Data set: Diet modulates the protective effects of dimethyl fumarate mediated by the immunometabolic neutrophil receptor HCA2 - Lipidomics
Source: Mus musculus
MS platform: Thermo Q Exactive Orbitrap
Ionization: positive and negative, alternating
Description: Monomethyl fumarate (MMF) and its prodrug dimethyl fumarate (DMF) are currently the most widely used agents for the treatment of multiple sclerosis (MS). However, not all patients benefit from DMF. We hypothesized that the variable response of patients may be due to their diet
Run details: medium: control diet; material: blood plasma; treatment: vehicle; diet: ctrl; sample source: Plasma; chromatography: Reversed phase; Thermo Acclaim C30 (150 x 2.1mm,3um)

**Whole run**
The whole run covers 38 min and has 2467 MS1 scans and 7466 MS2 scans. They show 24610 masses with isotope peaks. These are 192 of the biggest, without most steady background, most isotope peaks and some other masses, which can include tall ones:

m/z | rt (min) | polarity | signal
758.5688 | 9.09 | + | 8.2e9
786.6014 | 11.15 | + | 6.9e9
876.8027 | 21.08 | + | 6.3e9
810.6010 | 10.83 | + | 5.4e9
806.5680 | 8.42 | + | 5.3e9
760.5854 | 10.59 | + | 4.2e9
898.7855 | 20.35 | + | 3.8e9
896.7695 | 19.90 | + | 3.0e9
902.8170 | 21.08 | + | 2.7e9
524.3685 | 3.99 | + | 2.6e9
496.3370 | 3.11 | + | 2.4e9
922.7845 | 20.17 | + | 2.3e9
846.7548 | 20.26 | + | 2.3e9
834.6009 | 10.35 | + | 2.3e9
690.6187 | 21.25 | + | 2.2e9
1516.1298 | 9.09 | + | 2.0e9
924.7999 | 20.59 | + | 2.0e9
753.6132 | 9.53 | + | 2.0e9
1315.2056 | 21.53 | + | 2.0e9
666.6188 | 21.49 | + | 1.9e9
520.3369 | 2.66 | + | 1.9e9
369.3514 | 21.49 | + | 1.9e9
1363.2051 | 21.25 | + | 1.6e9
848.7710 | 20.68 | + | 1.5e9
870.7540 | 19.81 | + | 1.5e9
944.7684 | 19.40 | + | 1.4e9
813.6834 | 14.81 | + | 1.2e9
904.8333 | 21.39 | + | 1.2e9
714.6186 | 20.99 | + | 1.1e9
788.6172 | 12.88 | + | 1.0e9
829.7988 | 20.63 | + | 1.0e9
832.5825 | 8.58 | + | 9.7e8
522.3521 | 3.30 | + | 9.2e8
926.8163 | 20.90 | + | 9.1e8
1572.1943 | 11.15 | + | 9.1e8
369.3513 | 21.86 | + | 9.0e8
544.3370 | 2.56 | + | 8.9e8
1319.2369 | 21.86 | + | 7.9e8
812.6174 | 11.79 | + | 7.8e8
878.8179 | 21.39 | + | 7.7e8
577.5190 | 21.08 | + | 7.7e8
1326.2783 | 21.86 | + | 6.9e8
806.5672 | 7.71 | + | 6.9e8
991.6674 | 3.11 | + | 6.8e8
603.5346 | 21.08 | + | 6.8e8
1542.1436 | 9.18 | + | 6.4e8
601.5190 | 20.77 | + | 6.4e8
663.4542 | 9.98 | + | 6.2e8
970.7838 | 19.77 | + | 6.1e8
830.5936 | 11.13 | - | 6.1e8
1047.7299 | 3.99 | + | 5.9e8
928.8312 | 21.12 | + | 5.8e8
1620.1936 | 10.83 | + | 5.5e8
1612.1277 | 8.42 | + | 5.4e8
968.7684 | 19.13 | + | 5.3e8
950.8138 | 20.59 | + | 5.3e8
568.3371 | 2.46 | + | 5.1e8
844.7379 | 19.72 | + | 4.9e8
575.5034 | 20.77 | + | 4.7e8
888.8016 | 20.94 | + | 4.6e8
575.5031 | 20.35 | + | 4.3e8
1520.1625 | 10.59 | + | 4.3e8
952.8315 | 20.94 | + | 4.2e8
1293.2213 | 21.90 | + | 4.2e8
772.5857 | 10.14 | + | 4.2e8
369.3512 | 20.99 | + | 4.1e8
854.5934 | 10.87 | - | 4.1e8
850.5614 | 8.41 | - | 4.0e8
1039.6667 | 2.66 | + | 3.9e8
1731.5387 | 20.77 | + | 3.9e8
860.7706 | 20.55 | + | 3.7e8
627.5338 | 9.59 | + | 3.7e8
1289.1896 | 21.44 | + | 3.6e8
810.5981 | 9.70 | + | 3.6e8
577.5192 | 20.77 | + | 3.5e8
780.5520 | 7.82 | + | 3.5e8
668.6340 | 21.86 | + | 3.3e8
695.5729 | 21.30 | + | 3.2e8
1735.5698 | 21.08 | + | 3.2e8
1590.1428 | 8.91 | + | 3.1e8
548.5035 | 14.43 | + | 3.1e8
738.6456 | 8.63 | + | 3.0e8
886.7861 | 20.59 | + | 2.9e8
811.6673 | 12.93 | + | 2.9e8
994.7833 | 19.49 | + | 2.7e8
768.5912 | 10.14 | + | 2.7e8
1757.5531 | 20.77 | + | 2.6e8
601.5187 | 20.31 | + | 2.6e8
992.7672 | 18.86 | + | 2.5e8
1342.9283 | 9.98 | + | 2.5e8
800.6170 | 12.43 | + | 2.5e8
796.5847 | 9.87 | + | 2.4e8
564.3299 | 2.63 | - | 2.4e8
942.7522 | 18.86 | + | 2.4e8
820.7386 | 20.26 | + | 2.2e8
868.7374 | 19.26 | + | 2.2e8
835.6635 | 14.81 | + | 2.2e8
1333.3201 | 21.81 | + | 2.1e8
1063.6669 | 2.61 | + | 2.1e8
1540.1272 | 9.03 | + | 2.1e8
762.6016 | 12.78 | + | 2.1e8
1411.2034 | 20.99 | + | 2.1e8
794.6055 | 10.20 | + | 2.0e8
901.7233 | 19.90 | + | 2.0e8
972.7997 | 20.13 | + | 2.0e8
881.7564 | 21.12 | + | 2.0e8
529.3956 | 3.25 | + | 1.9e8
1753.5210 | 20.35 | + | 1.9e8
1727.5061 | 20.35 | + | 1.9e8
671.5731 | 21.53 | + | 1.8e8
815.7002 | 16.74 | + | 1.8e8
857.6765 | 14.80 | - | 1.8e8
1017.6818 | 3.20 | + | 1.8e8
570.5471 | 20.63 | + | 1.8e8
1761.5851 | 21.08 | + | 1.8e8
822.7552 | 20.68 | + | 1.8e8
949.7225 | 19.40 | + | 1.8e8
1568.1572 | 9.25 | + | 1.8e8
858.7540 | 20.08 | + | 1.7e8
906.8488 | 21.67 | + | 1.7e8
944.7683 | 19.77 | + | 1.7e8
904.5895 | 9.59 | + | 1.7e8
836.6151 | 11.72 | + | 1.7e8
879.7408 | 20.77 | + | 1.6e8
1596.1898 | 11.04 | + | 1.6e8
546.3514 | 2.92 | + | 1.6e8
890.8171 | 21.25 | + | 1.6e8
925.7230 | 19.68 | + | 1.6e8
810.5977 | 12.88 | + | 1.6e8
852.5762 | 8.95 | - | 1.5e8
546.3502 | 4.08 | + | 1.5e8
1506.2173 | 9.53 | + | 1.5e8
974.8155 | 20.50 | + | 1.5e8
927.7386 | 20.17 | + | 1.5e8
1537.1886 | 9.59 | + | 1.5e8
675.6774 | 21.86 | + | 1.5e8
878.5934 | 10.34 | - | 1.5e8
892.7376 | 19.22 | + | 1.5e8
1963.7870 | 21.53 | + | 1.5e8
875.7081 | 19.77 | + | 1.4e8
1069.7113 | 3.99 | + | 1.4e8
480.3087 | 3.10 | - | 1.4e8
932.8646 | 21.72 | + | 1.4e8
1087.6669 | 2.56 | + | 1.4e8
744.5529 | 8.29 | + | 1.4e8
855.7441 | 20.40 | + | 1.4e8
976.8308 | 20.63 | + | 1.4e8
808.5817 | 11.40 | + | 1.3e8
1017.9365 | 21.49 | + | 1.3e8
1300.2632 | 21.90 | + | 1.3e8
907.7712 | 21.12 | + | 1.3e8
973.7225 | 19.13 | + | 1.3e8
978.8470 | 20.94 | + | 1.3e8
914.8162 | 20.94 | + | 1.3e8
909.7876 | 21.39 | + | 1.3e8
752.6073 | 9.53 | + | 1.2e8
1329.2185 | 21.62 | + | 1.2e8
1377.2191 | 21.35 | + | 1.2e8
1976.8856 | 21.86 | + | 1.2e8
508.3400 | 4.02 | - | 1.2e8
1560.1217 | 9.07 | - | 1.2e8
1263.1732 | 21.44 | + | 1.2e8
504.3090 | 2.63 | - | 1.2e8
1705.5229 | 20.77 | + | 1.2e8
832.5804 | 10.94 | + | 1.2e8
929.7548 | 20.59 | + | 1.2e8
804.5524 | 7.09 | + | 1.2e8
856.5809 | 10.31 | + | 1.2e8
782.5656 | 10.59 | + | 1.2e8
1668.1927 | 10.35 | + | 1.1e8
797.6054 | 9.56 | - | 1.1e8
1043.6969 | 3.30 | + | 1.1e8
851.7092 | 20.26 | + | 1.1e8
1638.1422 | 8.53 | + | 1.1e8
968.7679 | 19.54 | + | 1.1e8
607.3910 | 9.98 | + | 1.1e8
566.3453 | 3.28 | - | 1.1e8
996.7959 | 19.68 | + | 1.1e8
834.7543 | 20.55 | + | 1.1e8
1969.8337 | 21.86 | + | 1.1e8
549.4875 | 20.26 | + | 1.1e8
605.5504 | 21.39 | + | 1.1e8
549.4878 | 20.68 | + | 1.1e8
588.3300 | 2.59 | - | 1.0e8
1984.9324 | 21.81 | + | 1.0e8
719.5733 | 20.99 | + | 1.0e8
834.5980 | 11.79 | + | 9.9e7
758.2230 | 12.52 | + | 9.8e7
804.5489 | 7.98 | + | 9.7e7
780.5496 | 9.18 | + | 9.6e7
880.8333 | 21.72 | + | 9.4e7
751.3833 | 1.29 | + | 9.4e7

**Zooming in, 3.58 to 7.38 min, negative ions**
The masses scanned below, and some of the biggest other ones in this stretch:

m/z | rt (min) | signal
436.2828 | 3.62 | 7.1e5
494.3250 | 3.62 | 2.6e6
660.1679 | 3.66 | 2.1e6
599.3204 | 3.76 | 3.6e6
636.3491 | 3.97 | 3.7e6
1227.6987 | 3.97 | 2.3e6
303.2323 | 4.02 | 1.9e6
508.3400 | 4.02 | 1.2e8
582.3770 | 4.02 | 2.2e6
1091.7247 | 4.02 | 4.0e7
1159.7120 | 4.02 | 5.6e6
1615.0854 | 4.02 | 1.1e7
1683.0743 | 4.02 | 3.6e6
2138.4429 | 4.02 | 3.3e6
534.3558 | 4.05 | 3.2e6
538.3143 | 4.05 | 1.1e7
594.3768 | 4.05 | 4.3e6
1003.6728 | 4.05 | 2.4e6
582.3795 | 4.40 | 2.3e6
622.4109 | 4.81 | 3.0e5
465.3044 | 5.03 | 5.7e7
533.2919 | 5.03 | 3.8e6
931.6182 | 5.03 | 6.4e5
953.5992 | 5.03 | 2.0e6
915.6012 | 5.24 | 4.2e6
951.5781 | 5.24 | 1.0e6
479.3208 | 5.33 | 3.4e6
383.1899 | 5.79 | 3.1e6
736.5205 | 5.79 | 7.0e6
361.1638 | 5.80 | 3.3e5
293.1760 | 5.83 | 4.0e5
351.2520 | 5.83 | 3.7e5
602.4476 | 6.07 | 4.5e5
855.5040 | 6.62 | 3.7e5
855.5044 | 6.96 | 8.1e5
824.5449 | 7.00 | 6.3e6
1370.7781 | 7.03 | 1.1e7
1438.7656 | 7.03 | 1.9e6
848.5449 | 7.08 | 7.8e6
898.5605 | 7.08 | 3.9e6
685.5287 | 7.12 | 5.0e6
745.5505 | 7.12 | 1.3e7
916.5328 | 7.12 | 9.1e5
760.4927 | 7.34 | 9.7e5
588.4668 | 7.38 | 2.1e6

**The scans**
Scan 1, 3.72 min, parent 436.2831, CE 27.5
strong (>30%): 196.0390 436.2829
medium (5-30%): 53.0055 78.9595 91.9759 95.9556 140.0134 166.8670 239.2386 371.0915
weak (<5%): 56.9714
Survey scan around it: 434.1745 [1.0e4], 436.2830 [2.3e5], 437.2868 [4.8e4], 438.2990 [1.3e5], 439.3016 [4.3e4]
Ion formula C21H43NO6P-; adduct and structure open.
Fragment ions: 78.9595 O3P-; 140.0134 C2H7NO4P-; 196.0390 C5H11NO5P-; 239.2386 C16H31O-; 436.2829 C21H43NO6P- precursor

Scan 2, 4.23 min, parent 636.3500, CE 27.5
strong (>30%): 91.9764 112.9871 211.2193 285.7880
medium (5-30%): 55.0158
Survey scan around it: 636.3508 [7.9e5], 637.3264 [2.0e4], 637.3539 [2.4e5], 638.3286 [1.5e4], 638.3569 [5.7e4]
Ion C28H54F3NO9P-, likely [M+CF3COO]- of C26H54NO7P; structure open. This ion alone may not settle the call.
Fragment ions: 112.9871 C2F3O2-

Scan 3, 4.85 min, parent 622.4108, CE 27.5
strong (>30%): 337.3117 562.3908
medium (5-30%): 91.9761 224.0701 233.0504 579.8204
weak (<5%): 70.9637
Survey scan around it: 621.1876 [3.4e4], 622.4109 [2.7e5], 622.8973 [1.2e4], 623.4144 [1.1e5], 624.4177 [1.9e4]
Level 3: LPC 22:1 | C30H60NO7P | [M+HCOO]-. Double-bond position and branching are not determined.
Fragment ions: 224.0701 C7H15NO5P-; 337.3117 C22H41O2-; 562.3908 C29H57NO7P- (C2H4O2 lost)

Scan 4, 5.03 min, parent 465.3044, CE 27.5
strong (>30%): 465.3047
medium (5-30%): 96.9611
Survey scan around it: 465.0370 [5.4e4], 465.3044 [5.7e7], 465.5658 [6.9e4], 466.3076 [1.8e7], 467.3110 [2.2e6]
Likely cholesterol sulfate, CC(C)CCCC(C)C1CCC2C3CC=C4CC(OS(=O)(=O)O)CCC4(C)C3CCC12C or a close isomer (C27H46O4S, [M-H]-).
Candidates for C27H46O4S [M-H]-, with the chance of each: 41% cholesterol sulfate, CC(C)CCCC(C)C1CCC2C3CC=C4CC(OS(=O)(=O)O)CCC4(C)C3CCC12C; 5% CC(CCC(C)(C)C)C1CCC2C3CC=C4CC(OS(=O)(=O)O)CCC4(C)C3CCC12C; 54% none of these
Fragment ions: 96.9611 HO4S-; 465.3047 C27H45O4S- precursor

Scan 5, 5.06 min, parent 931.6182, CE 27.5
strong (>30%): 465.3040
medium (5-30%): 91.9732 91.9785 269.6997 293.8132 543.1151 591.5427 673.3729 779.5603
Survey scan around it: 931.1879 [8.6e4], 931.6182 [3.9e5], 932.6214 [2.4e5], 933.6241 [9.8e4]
Comes out with scan 4, and the two masses fit one molecule, C27H46O4S, as [M-H]- there and [2M-H]- here. So this ion is probably C54H91O8S2-.

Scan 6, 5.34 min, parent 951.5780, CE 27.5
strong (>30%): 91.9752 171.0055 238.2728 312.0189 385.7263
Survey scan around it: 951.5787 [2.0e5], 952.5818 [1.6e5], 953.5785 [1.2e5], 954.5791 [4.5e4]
[M+Cl]- of C56H84O10; best candidate, uncertain: CC(C)(C)c1cc(CCC(=O)OCC(CO)(COC(=O)CCc2cc(C(C)(C)C)c(O)c(C(C)(C)C)c2)COC(=O)CCc2cc(C(C)(C)C)c(O)c(C(C)(C)C)c2)cc(C(C)(C)C)c1O. Class: Benzene and substituted derivatives. This ion alone may not settle the call.
Fragment ions: 312.0189 C17H9ClO4-•

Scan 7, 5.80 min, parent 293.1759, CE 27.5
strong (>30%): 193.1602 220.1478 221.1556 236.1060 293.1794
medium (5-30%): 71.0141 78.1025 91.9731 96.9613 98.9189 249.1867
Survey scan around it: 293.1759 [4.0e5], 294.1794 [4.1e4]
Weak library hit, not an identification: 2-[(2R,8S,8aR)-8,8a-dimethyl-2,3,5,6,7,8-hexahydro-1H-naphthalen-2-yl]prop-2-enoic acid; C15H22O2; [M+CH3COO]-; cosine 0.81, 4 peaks. Ranked ion formulas (unconfirmed): C17H25O4-, score 0.87. Top candidate: [M-H]- of C17H26O4. Under C17H25O4-: fragments: 249.1867 C16H25O2-, 221.1556 C14H21O2-, 193.1602 C13H21O-, 71.0141 C3H3O2-. Precursor loses CO2 to 249.1867.

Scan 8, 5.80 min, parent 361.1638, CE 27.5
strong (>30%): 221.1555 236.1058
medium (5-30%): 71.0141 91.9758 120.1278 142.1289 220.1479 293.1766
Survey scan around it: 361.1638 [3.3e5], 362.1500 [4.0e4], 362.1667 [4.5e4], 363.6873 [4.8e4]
Best ion formula, uncertain: C18H26NaO6-. This ion alone may not settle the call.
Fragment ions: 71.0141 C3H3O2-; 221.1555 C14H21O2-; 236.1058 C13H16O4-•; 293.1766 C17H25O4- (CHNaO2 lost)

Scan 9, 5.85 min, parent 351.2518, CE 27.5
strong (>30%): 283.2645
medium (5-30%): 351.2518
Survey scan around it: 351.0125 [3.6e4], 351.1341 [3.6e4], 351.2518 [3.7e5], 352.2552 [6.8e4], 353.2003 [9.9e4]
Best ion formula, uncertain: C19H36NaO4-. This ion alone may not settle the call.
Fragment ions: 283.2645 C18H35O2- (CHNaO2 lost); 351.2518 C19H36NaO4- precursor

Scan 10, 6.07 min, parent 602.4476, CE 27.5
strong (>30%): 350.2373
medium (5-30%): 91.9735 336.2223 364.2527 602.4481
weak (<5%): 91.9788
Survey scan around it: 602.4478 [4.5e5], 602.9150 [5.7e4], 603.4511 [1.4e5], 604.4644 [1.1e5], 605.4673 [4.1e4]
Ion C33H64NO6S-, likely [M-H]- of C33H65NO6S; structure open.
Fragment ions: 336.2223 C16H34NO4S-; 350.2373 C17H36NO4S-; 364.2527 C18H38NO4S-; 602.4481 C33H64NO6S- precursor

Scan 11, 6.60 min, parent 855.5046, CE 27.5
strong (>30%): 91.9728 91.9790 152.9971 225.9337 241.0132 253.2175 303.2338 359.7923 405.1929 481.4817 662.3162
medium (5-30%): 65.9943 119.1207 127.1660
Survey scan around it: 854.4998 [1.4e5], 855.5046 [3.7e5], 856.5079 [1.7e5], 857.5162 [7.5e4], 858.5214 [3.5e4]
Level 3: PI 16:1_20:4 | C45H77O13P | [M-H]-. Chain lengths come from the fragments; sn-positions and double-bond positions are open.
Fragment ions: 152.9971 C3H6O5P-; 241.0132 C6H10O8P-; 253.2175 C16H29O2-; 303.2338 C20H31O2-; 481.4817 C35H61-

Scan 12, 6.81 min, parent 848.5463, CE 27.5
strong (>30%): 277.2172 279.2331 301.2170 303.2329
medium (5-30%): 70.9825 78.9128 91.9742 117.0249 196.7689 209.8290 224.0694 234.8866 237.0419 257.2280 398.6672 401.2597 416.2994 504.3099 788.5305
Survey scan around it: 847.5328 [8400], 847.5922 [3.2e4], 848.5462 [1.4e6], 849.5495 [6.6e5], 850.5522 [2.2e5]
PC 38:7, C46H78NO8P, [M+HCOO]-; phosphatidylcholine by its class-specific fragments. Sum composition; the individual chains are not resolved.
Fragment ions: 224.0694 C7H15NO5P-; 237.0419 C11H9O6-; 257.2280 C19H29-; 277.2172 C18H29O2-; 279.2331 C18H31O2-; 301.2170 C20H29O2-; 303.2329 C20H31O2-; 416.2994 C29H38NO-; 504.3099 C25H47NO7P-

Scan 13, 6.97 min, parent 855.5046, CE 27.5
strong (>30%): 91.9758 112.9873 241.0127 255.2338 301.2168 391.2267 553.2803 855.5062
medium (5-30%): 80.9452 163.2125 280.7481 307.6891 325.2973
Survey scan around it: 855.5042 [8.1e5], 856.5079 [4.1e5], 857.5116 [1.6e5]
Level 3: PI 16:0_20:5 | C45H77O13P | [M-H]-. Double-bond positions are not determined.
Fragment ions: 112.9873 C4HO4-; 241.0127 C6H10O8P-; 255.2338 C16H31O2-; 301.2168 C20H29O2-; 553.2803 C25H46O11P-; 855.5062 C45H76O13P- precursor

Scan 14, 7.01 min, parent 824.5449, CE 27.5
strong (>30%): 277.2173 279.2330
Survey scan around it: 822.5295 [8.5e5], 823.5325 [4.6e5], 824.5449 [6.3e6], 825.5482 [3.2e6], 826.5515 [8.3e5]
Lipid: PC 18:2_18:3 (C44H78NO8P, [M+HCOO]-). Double-bond positions are not determined.
Fragment ions: 277.2173 C18H29O2-; 279.2330 C18H31O2-

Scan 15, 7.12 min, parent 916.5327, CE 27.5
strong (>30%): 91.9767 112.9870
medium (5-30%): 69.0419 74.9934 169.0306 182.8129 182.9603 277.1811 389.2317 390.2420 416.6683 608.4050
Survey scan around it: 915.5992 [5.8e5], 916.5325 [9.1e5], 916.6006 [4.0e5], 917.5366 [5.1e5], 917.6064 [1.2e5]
This mass peaks at the same time as that of scan 12, and the two masses fit one molecule, C46H78NO8P, as [M+HCOO]- there and [M+HCOO+HCOONa]- here. The ion is then C48H80NNaO12P-.
Fragment ions: 112.9870 C2H2NaO4-

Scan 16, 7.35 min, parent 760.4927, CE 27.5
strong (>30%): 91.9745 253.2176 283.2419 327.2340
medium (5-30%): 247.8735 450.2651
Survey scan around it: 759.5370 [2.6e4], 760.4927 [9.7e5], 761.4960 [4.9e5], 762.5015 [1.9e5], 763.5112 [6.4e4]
Ion C43H71NO8P-, likely [M-H]- of C43H72NO8P; structure open.
Fragment ions: 253.2176 C16H29O2-

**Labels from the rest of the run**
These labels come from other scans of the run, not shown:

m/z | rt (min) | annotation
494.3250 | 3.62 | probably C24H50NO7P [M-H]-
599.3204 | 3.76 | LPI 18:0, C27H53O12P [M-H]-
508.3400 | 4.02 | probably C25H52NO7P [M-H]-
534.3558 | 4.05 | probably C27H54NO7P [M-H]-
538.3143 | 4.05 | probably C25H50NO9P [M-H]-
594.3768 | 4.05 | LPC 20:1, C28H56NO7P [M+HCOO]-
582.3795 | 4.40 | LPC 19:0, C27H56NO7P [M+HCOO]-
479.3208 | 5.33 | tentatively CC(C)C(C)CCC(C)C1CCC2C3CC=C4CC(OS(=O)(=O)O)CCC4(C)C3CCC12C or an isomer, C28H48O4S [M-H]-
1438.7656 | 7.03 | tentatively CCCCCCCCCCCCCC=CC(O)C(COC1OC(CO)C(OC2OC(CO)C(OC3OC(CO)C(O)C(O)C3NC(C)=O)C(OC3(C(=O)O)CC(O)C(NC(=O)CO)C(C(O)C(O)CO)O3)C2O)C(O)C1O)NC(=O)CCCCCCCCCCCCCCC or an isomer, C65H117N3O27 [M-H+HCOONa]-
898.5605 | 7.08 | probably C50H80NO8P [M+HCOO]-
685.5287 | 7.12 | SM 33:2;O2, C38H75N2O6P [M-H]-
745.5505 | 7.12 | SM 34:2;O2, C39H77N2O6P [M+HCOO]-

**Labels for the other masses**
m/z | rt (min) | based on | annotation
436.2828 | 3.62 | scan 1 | C21H43NO6P-
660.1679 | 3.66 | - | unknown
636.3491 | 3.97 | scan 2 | probably C26H54NO7P [M+CF3COO]-
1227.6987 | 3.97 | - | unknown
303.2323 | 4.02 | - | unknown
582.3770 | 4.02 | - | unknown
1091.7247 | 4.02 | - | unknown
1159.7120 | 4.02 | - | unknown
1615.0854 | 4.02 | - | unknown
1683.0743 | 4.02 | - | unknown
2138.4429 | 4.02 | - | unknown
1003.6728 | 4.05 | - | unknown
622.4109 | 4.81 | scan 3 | LPC 22:1, C30H60NO7P [M+HCOO]-
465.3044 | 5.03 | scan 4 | likely cholesterol sulfate or an isomer, C27H46O4S [M-H]-
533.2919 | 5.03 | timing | probably [M-H+HCOONa]- of the molecule that gives 465.3044 (likely cholesterol sulfate or an isomer)
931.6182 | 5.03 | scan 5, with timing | probably [2M-H]- of the molecule that gives 465.3044 (likely cholesterol sulfate or an isomer)
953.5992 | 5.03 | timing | probably [2M+Na-2H]- of the molecule that gives 465.3044 (likely cholesterol sulfate or an isomer)
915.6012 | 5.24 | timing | probably [M-H]- of the molecule that gives 951.5781 (C56H84O10), usually a lab contaminant
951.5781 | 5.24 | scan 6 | tentatively CC(C)(C)c1cc(CCC(=O)OCC(CO)(COC(=O)CCc2cc(C(C)(C)C)c(O)c(C(C)(C)C)c2)COC(=O)CCc2cc(C(C)(C)C)c(O)c(C(C)(C)C)c2)cc(C(C)(C)C)c1O, C56H84O10 [M+Cl]-, usually a lab contaminant
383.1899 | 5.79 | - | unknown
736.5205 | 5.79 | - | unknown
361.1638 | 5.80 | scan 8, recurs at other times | tentatively C18H26NaO6- (perhaps background, or a peak's tail)
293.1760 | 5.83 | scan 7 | unknown
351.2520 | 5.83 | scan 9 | tentatively C19H36NaO4-
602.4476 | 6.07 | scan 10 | probably C33H65NO6S [M-H]-
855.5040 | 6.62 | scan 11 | PI 16:1_20:4, C45H77O13P [M-H]-
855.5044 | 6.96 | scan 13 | PI 16:0_20:5, C45H77O13P [M-H]-
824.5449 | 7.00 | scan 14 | PC 18:2_18:3, C44H78NO8P [M+HCOO]-
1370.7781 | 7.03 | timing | probably [M-H]- of the molecule that gives 1438.7656 (C65H117N3O27)
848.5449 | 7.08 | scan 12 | PC 38:7, C46H78NO8P [M+HCOO]-
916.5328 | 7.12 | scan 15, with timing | probably [M+HCOO+HCOONa]- of the molecule that gives 848.5449 (PC 38:7)
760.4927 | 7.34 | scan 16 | probably C43H72NO8P [M-H]-
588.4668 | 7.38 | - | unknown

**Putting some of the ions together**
- At 5.03 min, 4 masses probably come from one molecule, likely cholesterol sulfate or an isomer (C27H46O4S): 465.3044 [M-H]-, 533.2919 [M-H+HCOONa]-, 931.6182 [2M-H]- and 953.5992 [2M+Na-2H]-.
- At 5.24 min, 2 masses probably come from one molecule, tentatively CC(C)(C)c1cc(CCC(=O)OCC(CO)(COC(=O)CCc2cc(C(C)(C)C)c(O)c(C(C)(C)C)c2)COC(=O)CCc2cc(C(C)(C)C)c(O)c(C(C)(C)C)c2)cc(C(C)(C)C)c1O (C56H84O10), usually a lab contaminant: 951.5781 [M+Cl]- and 915.6012 [M-H]-.
- At 7.03 min, 2 masses probably come from one molecule, tentatively CCCCCCCCCCCCCC=CC(O)C(COC1OC(CO)C(OC2OC(CO)C(OC3OC(CO)C(O)C(O)C3NC(C)=O)C(OC3(C(=O)O)CC(O)C(NC(=O)CO)C(C(O)C(O)CO)O3)C2O)C(O)C1O)NC(=O)CCCCCCCCCCCCCCC or an isomer (C65H117N3O27): 1438.7656 [M-H+HCOONa]- and 1370.7781 [M-H]-.
- At 7.08 min, 2 masses probably come from one molecule, PC 38:7 (C46H78NO8P): 848.5449 [M+HCOO]- and 916.5328 [M+HCOO+HCOONa]-.